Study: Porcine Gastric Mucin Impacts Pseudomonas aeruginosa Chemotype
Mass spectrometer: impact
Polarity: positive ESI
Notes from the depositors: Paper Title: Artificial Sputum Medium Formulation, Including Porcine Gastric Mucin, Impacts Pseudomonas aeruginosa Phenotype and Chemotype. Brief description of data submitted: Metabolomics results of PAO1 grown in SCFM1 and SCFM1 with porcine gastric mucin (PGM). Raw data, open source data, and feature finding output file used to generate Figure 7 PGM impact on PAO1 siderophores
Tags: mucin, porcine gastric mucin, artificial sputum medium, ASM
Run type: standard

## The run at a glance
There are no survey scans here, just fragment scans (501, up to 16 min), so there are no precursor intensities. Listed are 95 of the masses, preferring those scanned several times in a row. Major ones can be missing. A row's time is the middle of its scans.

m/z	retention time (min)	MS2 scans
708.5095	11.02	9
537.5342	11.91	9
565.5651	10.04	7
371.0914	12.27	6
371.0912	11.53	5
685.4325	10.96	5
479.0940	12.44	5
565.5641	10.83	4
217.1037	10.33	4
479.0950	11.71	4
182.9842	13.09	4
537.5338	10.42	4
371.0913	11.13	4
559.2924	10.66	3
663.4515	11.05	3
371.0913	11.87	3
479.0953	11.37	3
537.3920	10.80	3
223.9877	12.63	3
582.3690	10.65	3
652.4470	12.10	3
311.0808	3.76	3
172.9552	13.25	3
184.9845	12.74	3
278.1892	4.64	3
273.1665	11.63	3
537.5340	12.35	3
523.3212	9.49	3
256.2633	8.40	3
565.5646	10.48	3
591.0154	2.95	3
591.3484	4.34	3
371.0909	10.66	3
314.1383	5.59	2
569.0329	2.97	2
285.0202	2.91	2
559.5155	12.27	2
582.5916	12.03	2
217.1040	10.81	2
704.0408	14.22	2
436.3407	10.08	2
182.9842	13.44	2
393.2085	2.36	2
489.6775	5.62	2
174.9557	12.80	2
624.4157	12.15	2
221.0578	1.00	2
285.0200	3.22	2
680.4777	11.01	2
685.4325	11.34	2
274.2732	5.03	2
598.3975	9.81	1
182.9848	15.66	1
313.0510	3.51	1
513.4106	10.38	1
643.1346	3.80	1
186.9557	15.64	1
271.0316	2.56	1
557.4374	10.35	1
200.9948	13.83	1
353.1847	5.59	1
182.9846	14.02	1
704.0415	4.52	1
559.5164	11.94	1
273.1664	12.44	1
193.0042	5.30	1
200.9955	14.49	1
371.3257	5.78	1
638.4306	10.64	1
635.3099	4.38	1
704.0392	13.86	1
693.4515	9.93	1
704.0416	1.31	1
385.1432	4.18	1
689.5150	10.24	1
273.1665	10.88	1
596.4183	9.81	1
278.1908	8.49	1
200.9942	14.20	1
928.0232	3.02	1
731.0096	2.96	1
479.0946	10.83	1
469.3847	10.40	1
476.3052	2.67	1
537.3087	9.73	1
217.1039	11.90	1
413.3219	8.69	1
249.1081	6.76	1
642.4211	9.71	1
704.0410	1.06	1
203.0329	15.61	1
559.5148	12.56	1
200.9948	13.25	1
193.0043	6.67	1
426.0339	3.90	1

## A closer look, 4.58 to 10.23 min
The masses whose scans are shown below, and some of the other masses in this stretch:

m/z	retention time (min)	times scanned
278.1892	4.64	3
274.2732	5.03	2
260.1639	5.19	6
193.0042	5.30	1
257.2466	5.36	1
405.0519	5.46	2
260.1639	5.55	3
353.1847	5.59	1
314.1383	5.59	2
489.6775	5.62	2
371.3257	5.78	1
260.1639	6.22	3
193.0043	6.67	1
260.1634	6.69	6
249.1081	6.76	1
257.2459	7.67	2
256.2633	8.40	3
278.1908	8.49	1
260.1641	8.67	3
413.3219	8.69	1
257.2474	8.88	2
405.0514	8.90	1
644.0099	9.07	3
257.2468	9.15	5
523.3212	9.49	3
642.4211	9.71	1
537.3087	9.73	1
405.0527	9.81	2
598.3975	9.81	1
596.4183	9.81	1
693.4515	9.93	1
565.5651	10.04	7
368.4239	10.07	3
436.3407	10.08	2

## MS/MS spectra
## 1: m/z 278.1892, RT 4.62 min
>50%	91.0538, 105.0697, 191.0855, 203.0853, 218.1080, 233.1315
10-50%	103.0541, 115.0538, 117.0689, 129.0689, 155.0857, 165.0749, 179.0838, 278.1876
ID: The ion is C20H24N+. Estimated probability 1.00. Class: Dibenzocycloheptenes.
Fragment ions: 278.1876 C20H24N+ (precursor) | 233.1315 C18H17+ (C2H7N lost) | 218.1080 C17H14+• | 191.0855 C15H11+ (C5H13N lost) | 179.0838 C14H11+ (C6H13N lost) | 155.0857 C12H11+ (C8H13N lost) | 129.0689 C10H9+ (C10H15N lost) | 117.0689 C9H9+ (C11H15N lost) | 115.0538 C9H7+ (C11H17N lost) | 105.0697 C8H9+ (C12H15N lost) | 103.0541 C8H7+ (C12H17N lost) | 91.0538 C7H7+ (C13H17N lost)

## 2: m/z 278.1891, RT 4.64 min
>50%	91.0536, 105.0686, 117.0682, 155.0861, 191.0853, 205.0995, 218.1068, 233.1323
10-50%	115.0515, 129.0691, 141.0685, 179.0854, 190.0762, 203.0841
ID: The ion is C20H24N+. Estimated probability 1.00. Class: Dibenzocycloheptenes.
Fragment ions: 233.1323 C18H17+ (C2H7N lost) | 218.1068 C17H14+• | 205.0995 C16H13+ (C4H11N lost) | 191.0853 C15H11+ (C5H13N lost) | 190.0762 C15H10+• | 179.0854 C14H11+ (C6H13N lost) | 141.0685 C11H9+ (C9H15N lost) | 129.0691 C10H9+ (C10H15N lost) | 117.0682 C9H9+ (C11H15N lost) | 105.0686 C8H9+ (C12H15N lost) | 91.0536 C7H7+ (C13H17N lost)

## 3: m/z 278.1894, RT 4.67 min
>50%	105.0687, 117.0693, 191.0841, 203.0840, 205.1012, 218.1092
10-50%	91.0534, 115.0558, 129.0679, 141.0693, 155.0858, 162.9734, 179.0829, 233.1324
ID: The ion is C20H24N+. Estimated probability 1.00. Class: Dibenzocycloheptenes.
Fragment ions: 233.1324 C18H17+ (C2H7N lost) | 218.1092 C17H14+• | 205.1012 C16H13+ (C4H11N lost) | 191.0841 C15H11+ (C5H13N lost) | 155.0858 C12H11+ (C8H13N lost) | 141.0693 C11H9+ (C9H15N lost) | 117.0693 C9H9+ (C11H15N lost) | 105.0687 C8H9+ (C12H15N lost) | 91.0534 C7H7+ (C13H17N lost)

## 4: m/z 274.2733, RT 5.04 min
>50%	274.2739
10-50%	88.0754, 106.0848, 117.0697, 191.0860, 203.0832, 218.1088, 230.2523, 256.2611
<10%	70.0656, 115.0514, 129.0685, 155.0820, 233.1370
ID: The ion is C16H36NO2+.

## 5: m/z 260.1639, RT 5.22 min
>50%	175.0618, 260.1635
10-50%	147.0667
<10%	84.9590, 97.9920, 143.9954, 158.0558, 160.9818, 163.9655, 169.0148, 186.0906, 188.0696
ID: Tentatively 2-heptyl-3-hydroxy-4(1H)-Quinolone, CCCCCCCc1nc2ccccc2c(O)c1O or a related isomer (C16H21NO2, [M+H]+). A better scan would help confirm this. Estimated probability 0.66.
Fragment ions: 260.1635 C16H22NO2+ (precursor) | 188.0696 C11H10NO2+ (C5H12 lost) | 186.0906 C12H12NO+ (C4H10O lost) | 175.0618 C10H9NO2+• | 147.0667 C9H9NO+•
Ranked candidates for C16H21NO2 [M+H]+: 2-heptyl-3-hydroxy-4(1H)-Quinolone, CCCCCCCc1nc2ccccc2c(O)c1O 0.36 | other 0.64

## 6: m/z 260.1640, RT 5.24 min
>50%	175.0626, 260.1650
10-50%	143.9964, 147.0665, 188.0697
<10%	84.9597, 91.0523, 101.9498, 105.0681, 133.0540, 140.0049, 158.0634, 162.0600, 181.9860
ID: Tentatively 2-heptyl-3-hydroxy-4(1H)-Quinolone, CCCCCCCc1nc2ccccc2c(O)c1O or a related isomer (C16H21NO2, [M+H]+). A better scan would help confirm this. Estimated probability 0.66.
Fragment ions: 260.1650 C16H22NO2+ (precursor) | 188.0697 C11H10NO2+ (C5H12 lost) | 175.0626 C10H9NO2+• | 147.0665 C9H9NO+•
Ranked candidates for C16H21NO2 [M+H]+: 2-heptyl-3-hydroxy-4(1H)-Quinolone, CCCCCCCc1nc2ccccc2c(O)c1O 0.36 | other 0.64

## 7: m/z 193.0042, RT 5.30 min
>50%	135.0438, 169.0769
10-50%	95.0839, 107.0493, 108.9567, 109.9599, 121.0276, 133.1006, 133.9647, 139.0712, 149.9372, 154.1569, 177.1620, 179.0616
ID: No formula scored well. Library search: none.

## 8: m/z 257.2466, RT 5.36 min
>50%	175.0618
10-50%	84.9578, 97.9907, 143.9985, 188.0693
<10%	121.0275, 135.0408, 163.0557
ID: Tentative composition C16H33O2+. Much of the strong signal is not assigned to this ion.

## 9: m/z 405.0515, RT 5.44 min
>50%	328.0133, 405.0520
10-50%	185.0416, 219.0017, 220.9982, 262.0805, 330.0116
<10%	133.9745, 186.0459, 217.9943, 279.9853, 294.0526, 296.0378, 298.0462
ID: Ion C24H18ClS2+, likely [M]+ of C24H18ClS2; structure open. Estimated probability 0.85.
Fragment ions: 405.0520 C24H18ClS2+ (precursor) | 328.0133 C18H13ClS2+• | 262.0805 C18H14S+• | 219.0017 C12H8ClS+ (C12H10S lost) | 185.0416 C12H9S+
Ranked candidates for C24H18ClS2 [M]+: Clc1ccc(Sc2ccc([S+](c3ccccc3)c3ccccc3)cc2)cc1 (in silico) 0.18 | (4-chlorophenyl)-phenyl-(4-phenylsulfanylphenyl)sulfanium, Clc1ccc([S+](c2ccccc2)c2ccc(Sc3ccccc3)cc2)cc1 0.08 | other 0.74

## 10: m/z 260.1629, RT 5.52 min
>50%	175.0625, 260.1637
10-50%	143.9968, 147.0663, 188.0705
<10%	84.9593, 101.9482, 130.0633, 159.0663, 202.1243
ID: [M+H]+ of C16H21NO2; best candidate, uncertain: 2-heptyl-3-hydroxy-4(1H)-Quinolone, CCCCCCCc1nc2ccccc2c(O)c1O. Estimated probability 0.62.
Fragment ions: 260.1637 C16H22NO2+ (precursor) | 188.0705 C11H10NO2+ (C5H12 lost) | 175.0625 C10H9NO2+• | 147.0663 C9H9NO+•
Ranked candidates for C16H21NO2 [M+H]+: 2-heptyl-3-hydroxy-4(1H)-Quinolone, CCCCCCCc1nc2ccccc2c(O)c1O 0.62 | 2-heptan-2-yl-3-hydroxy-1H-quinolin-4-one, CCCCCC(C)c1[nH]c2ccccc2c(=O)c1O 0.05 | other 0.33

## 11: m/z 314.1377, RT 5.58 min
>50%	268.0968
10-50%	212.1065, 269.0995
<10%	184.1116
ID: [M+H]+ of C18H19NO4, probably Coumarin 314, CCOC(=O)c1cc2cc3c4c(c2oc1=O)CCCN4CCC3. Estimated probability 0.84.
Fragment ions: 268.0968 C16H14NO3+ (C2H6O lost) | 212.1065 C14H14NO+ (C4H6O3 lost) | 184.1116 C13H14N+ (C5H6O4 lost)
Ranked candidates for C18H19NO4 [M+H]+: Coumarin 314, CCOC(=O)c1cc2cc3c4c(c2oc1=O)CCCN4CCC3 0.84 | other 0.16

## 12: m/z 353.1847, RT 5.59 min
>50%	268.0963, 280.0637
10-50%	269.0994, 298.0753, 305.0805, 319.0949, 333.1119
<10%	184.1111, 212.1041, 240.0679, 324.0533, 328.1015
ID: [M+H]+ of C21H24N2O3, probably O=C(c1cc2cc3c4c(c2oc1=O)CCCN4CCC3)N1CCCCC1. Much of the strong signal is not assigned to this ion.

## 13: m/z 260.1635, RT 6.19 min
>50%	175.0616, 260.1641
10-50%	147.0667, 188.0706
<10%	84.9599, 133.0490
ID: Level 2: 2-heptyl-3-hydroxy-4(1H)-Quinolone | C16H21NO2 | [M+H]+ | CCCCCCCc1[nH]c2ccccc2c(=O)c1O.
Fragment ions: 260.1641 C16H22NO2+ (precursor) | 188.0706 C11H10NO2+ (piece *CCc1[nH]c2ccccc2c(=O)c1O) | 175.0616 C10H9NO2+• | 147.0667 C9H9NO+•

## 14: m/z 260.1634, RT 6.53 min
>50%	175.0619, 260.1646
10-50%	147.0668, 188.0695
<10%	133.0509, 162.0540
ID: Putatively 2-heptyl-3-hydroxy-4(1H)-Quinolone (C16H21NO2, [M+H]+): CCCCCCCc1[nH]c2ccccc2c(=O)c1O.
Fragment ions: 260.1646 C16H22NO2+ (precursor) | 188.0695 C11H10NO2+ (piece *CCc1[nH]c2ccccc2c(=O)c1O) | 175.0619 C10H9NO2+• | 162.0540 C9H8NO2+ (piece *c1[nH]c2ccccc2c(=O)c1O) | 147.0668 C9H9NO+•

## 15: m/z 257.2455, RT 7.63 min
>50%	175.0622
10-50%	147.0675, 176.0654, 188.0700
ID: Tentative composition C16H33O2+. A better scan would help confirm this. Much of the strong signal is not assigned to this ion.

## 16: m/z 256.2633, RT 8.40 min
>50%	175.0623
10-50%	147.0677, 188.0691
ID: The ion is C16H34NO+. A better scan would help confirm this. Much of the strong signal is not assigned to this ion.

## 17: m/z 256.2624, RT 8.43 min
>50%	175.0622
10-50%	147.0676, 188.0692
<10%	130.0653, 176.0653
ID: The ion is C16H34NO+. A better scan would help confirm this. Much of the strong signal is not assigned to this ion.

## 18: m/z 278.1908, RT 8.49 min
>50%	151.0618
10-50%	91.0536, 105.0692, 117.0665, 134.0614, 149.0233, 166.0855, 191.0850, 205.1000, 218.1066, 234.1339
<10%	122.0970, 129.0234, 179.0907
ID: Low-mass fragments fit 105.0692 C8H9+, 91.0536 C7H7+. Commonly read as 91.0536 (benzyl or tropylium), though other structures fit. No formula scored well. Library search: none.

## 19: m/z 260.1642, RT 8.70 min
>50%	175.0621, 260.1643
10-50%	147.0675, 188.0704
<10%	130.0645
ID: [M+H]+, C16H21NO2, CCCCCCCc1[nH]c2ccccc2c(=O)c1O, 2-heptyl-3-hydroxy-4(1H)-Quinolone [level 2].
Fragment ions: 260.1643 C16H22NO2+ (precursor) | 188.0704 C11H10NO2+ (piece *CCc1[nH]c2ccccc2c(=O)c1O) | 175.0621 C10H9NO2+• | 147.0675 C9H9NO+• | 130.0645 C9H8N+ (C7H14O2 lost)

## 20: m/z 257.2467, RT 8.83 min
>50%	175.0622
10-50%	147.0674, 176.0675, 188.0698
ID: Tentative composition C16H33O2+. A better scan would help confirm this. Much of the strong signal is not assigned to this ion.

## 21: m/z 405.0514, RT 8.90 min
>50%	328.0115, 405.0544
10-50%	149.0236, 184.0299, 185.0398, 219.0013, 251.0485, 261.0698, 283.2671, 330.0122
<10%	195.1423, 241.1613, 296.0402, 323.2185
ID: Ion C24H18ClS2+, likely [M]+ of C24H18ClS2; structure open. Estimated probability 0.84.
Fragment ions: 405.0544 C24H18ClS2+ (precursor) | 219.0013 C12H8ClS+ (C12H10S lost) | 185.0398 C12H9S+
Ranked candidates for C24H18ClS2 [M]+: Clc1ccc(Sc2ccc([S+](c3ccccc3)c3ccccc3)cc2)cc1 (in silico) 0.18 | (4-chlorophenyl)-phenyl-(4-phenylsulfanylphenyl)sulfanium, Clc1ccc([S+](c2ccccc2)c2ccc(Sc3ccccc3)cc2)cc1 0.08 | other 0.74

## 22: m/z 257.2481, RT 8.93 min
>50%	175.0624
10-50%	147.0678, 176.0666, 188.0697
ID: Tentative composition C16H33O2+. A better scan would help confirm this. Much of the strong signal is not assigned to this ion.

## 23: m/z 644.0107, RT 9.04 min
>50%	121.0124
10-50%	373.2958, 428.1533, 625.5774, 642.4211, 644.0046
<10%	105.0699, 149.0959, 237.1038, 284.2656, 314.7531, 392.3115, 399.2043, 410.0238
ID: Low-mass fragments fit 149.0959 C10H13O+, 105.0699 C8H9+. No formula scored well. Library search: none.

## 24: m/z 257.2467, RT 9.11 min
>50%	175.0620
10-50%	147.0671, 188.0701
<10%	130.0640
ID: Tentative composition C16H33O2+. A better scan would help confirm this. Much of the strong signal is not assigned to this ion.

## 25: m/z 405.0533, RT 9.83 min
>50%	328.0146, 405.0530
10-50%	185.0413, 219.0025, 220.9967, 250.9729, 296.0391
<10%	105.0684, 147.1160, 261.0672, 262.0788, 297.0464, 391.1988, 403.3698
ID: Ion C24H18ClS2+, likely [M]+ of C24H18ClS2; structure open. Estimated probability 0.94.
Fragment ions: 405.0530 C24H18ClS2+ (precursor) | 328.0146 C18H13ClS2+• | 250.9729 C12H8ClS2+ (C12H10 lost) | 219.0025 C12H8ClS+ (C12H10S lost) | 185.0413 C12H9S+ | 105.0684 C8H9+
Ranked candidates for C24H18ClS2 [M]+: Clc1ccc(Sc2ccc([S+](c3ccccc3)c3ccccc3)cc2)cc1 (in silico) 0.15 | (4-chlorophenyl)-phenyl-(4-phenylsulfanylphenyl)sulfanium, Clc1ccc([S+](c2ccccc2)c2ccc(Sc3ccccc3)cc2)cc1 0.06 | other 0.79

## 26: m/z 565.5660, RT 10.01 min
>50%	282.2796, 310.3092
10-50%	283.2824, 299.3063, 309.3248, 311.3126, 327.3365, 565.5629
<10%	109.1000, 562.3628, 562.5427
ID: [M+H]+ of C36H72N2O2; probably N-[2-(hexadecanoylamino)ethyl]octadecanamide, CCCCCCCCCCCCCCCCCC(=O)NCCNC(=O)CCCCCCCCCCCCCCC or a near isomer. Estimated probability 0.71.
Fragment ions: 565.5629 C36H73N2O2+ (precursor) | 327.3365 C20H43N2O+ | 310.3092 C20H40NO+ | 309.3248 C20H41N2+ | 299.3063 C18H39N2O+ | 282.2796 C18H36NO+ | 109.1000 C8H13+

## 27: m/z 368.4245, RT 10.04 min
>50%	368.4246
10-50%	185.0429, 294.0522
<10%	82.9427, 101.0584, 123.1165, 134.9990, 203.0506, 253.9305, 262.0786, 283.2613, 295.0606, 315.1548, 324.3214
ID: Tentative composition C25H54N+. A better scan would help confirm this.

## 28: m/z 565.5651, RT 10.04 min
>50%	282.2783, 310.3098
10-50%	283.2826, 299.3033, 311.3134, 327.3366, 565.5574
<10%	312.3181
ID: [M+H]+ of C36H72N2O2; probably N-[2-(hexadecanoylamino)ethyl]octadecanamide, CCCCCCCCCCCCCCCCCC(=O)NCCNC(=O)CCCCCCCCCCCCCCC or a near isomer. Estimated probability 0.71.
Fragment ions: 565.5574 C36H73N2O2+ (precursor) | 327.3366 C20H43N2O+ | 310.3098 C20H40NO+ | 299.3033 C18H39N2O+ | 282.2783 C18H36NO+

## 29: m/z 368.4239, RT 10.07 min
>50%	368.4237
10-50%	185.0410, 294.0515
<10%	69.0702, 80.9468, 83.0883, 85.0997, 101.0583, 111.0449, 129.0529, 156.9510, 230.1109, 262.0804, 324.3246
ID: Tentative composition C25H54N+. A better scan would help confirm this.

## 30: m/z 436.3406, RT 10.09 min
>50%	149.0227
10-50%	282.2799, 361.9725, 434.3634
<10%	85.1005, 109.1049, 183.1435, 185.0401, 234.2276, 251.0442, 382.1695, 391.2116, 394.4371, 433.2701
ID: Tentative composition C26H46NO4+. Estimated probability 0.78.
Fragment ions: 149.0227 C8H5O3+ | 85.1005 C6H13+
Ranked candidates for C26H42O4 [M+NH4]+: Dinonyl phthalate, CCCCCCCCCOC(=O)c1ccccc1C(=O)OCCCCCCCCC 0.10 | Octyl decyl phthalate, CCCCCCCCCCOC(=O)c1ccccc1C(=O)OCCCCCCCC 0.04 | bis(2-ethylheptyl) benzene-1,2-dicarboxylate, CCCCCC(CC)COC(=O)c1ccccc1C(=O)OCC(CC)CCCCC 0.03 | other 0.83

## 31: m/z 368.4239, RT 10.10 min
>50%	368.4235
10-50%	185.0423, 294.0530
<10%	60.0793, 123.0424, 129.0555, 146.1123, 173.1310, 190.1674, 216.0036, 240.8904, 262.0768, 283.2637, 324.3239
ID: Tentative composition C25H54N+. A better scan would help confirm this.

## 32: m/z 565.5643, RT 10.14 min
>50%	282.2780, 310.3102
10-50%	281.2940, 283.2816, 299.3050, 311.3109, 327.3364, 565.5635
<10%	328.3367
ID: [M+H]+ of C36H72N2O2; probably N-[2-(hexadecanoylamino)ethyl]octadecanamide, CCCCCCCCCCCCCCCCCC(=O)NCCNC(=O)CCCCCCCCCCCCCCC or a near isomer. Estimated probability 0.73.
Fragment ions: 565.5635 C36H73N2O2+ (precursor) | 327.3364 C20H43N2O+ | 310.3102 C20H40NO+ | 299.3050 C18H39N2O+ | 282.2780 C18H36NO+ | 281.2940 C18H37N2+

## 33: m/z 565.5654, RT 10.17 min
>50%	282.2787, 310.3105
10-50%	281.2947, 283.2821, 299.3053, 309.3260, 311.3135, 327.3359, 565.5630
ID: [M+H]+ of C36H72N2O2; probably N-[2-(hexadecanoylamino)ethyl]octadecanamide, CCCCCCCCCCCCCCCCCC(=O)NCCNC(=O)CCCCCCCCCCCCCCC or a near isomer. Estimated probability 0.73. Class: Fatty Acyls.
Fragment ions: 565.5630 C36H73N2O2+ (precursor) | 327.3359 C20H43N2O+ | 310.3105 C20H40NO+ | 309.3260 C20H41N2+ | 299.3053 C18H39N2O+ | 282.2787 C18H36NO+ | 281.2947 C18H37N2+

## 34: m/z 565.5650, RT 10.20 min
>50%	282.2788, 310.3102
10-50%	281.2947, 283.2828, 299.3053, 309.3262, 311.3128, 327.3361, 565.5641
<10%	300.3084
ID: [M+H]+ of C36H72N2O2; probably N-[2-(hexadecanoylamino)ethyl]octadecanamide, CCCCCCCCCCCCCCCCCC(=O)NCCNC(=O)CCCCCCCCCCCCCCC or a near isomer. Estimated probability 0.73. Class: Fatty Acyls.
Fragment ions: 565.5641 C36H73N2O2+ (precursor) | 327.3361 C20H43N2O+ | 310.3102 C20H40NO+ | 309.3262 C20H41N2+ | 299.3053 C18H39N2O+ | 282.2788 C18H36NO+ | 281.2947 C18H37N2+

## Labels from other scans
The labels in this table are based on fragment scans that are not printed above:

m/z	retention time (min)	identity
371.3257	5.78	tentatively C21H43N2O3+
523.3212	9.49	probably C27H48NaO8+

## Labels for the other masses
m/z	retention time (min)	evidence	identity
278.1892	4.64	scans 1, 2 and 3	C20H24N+
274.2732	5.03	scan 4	probably C16H36NO2+
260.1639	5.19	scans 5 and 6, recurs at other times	tentatively 2-heptyl-3-hydroxy-4(1H)-Quinolone or an isomer, C16H21NO2 [M+H]+ (perhaps background, or a peak's tail)
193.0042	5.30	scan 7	unknown
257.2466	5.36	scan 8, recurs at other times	tentatively C16H33O2+ (the spectrum may be mixed) (perhaps background, or a peak's tail)
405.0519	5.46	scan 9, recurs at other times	probably C24H18ClS2 [M]+ (perhaps background, or a peak's tail)
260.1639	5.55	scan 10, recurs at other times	tentatively 2-heptyl-3-hydroxy-4(1H)-Quinolone, C16H21NO2 [M+H]+ (perhaps background, or a peak's tail)
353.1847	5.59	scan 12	likely O=C(c1cc2cc3c4c(c2oc1=O)CCCN4CCC3)N1CCCCC1, C21H24N2O3 [M+H]+ (the spectrum may be mixed)
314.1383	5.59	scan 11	likely Coumarin 314, C18H19NO4 [M+H]+, usually a lab contaminant
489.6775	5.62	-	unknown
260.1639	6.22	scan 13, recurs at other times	putatively 2-heptyl-3-hydroxy-4(1H)-Quinolone, C16H21NO2 [M+H]+ (perhaps background, or a peak's tail)
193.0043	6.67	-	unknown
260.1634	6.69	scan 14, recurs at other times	putatively 2-heptyl-3-hydroxy-4(1H)-Quinolone, C16H21NO2 [M+H]+ (perhaps background, or a peak's tail)
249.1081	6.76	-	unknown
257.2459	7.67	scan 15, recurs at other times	tentatively C16H33O2+ (the spectrum may be mixed) (perhaps background, or a peak's tail)
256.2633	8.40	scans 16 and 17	probably C16H34NO+ (the spectrum may be mixed)
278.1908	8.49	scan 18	unknown
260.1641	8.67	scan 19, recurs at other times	putatively 2-heptyl-3-hydroxy-4(1H)-Quinolone, C16H21NO2 [M+H]+ (perhaps background, or a peak's tail)
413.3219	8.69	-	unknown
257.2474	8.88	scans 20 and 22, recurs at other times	tentatively C16H33O2+ (the spectrum may be mixed) (perhaps background, or a peak's tail)
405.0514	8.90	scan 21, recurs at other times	probably C24H18ClS2 [M]+ (perhaps background, or a peak's tail)
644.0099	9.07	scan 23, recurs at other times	unknown (perhaps background, or a peak's tail)
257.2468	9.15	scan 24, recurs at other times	tentatively C16H33O2+ (the spectrum may be mixed) (perhaps background, or a peak's tail)
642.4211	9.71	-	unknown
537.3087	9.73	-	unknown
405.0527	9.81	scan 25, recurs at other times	probably C24H18ClS2 [M]+ (perhaps background, or a peak's tail)
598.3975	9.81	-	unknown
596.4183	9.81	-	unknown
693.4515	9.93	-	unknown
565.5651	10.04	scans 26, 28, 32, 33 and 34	likely N-[2-(hexadecanoylamino)ethyl]octadecanamide or an isomer, C36H72N2O2 [M+H]+, usually a lab contaminant
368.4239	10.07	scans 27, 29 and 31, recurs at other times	tentatively C25H54N+ (perhaps background, or a peak's tail)
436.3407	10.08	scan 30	tentatively C26H46NO4+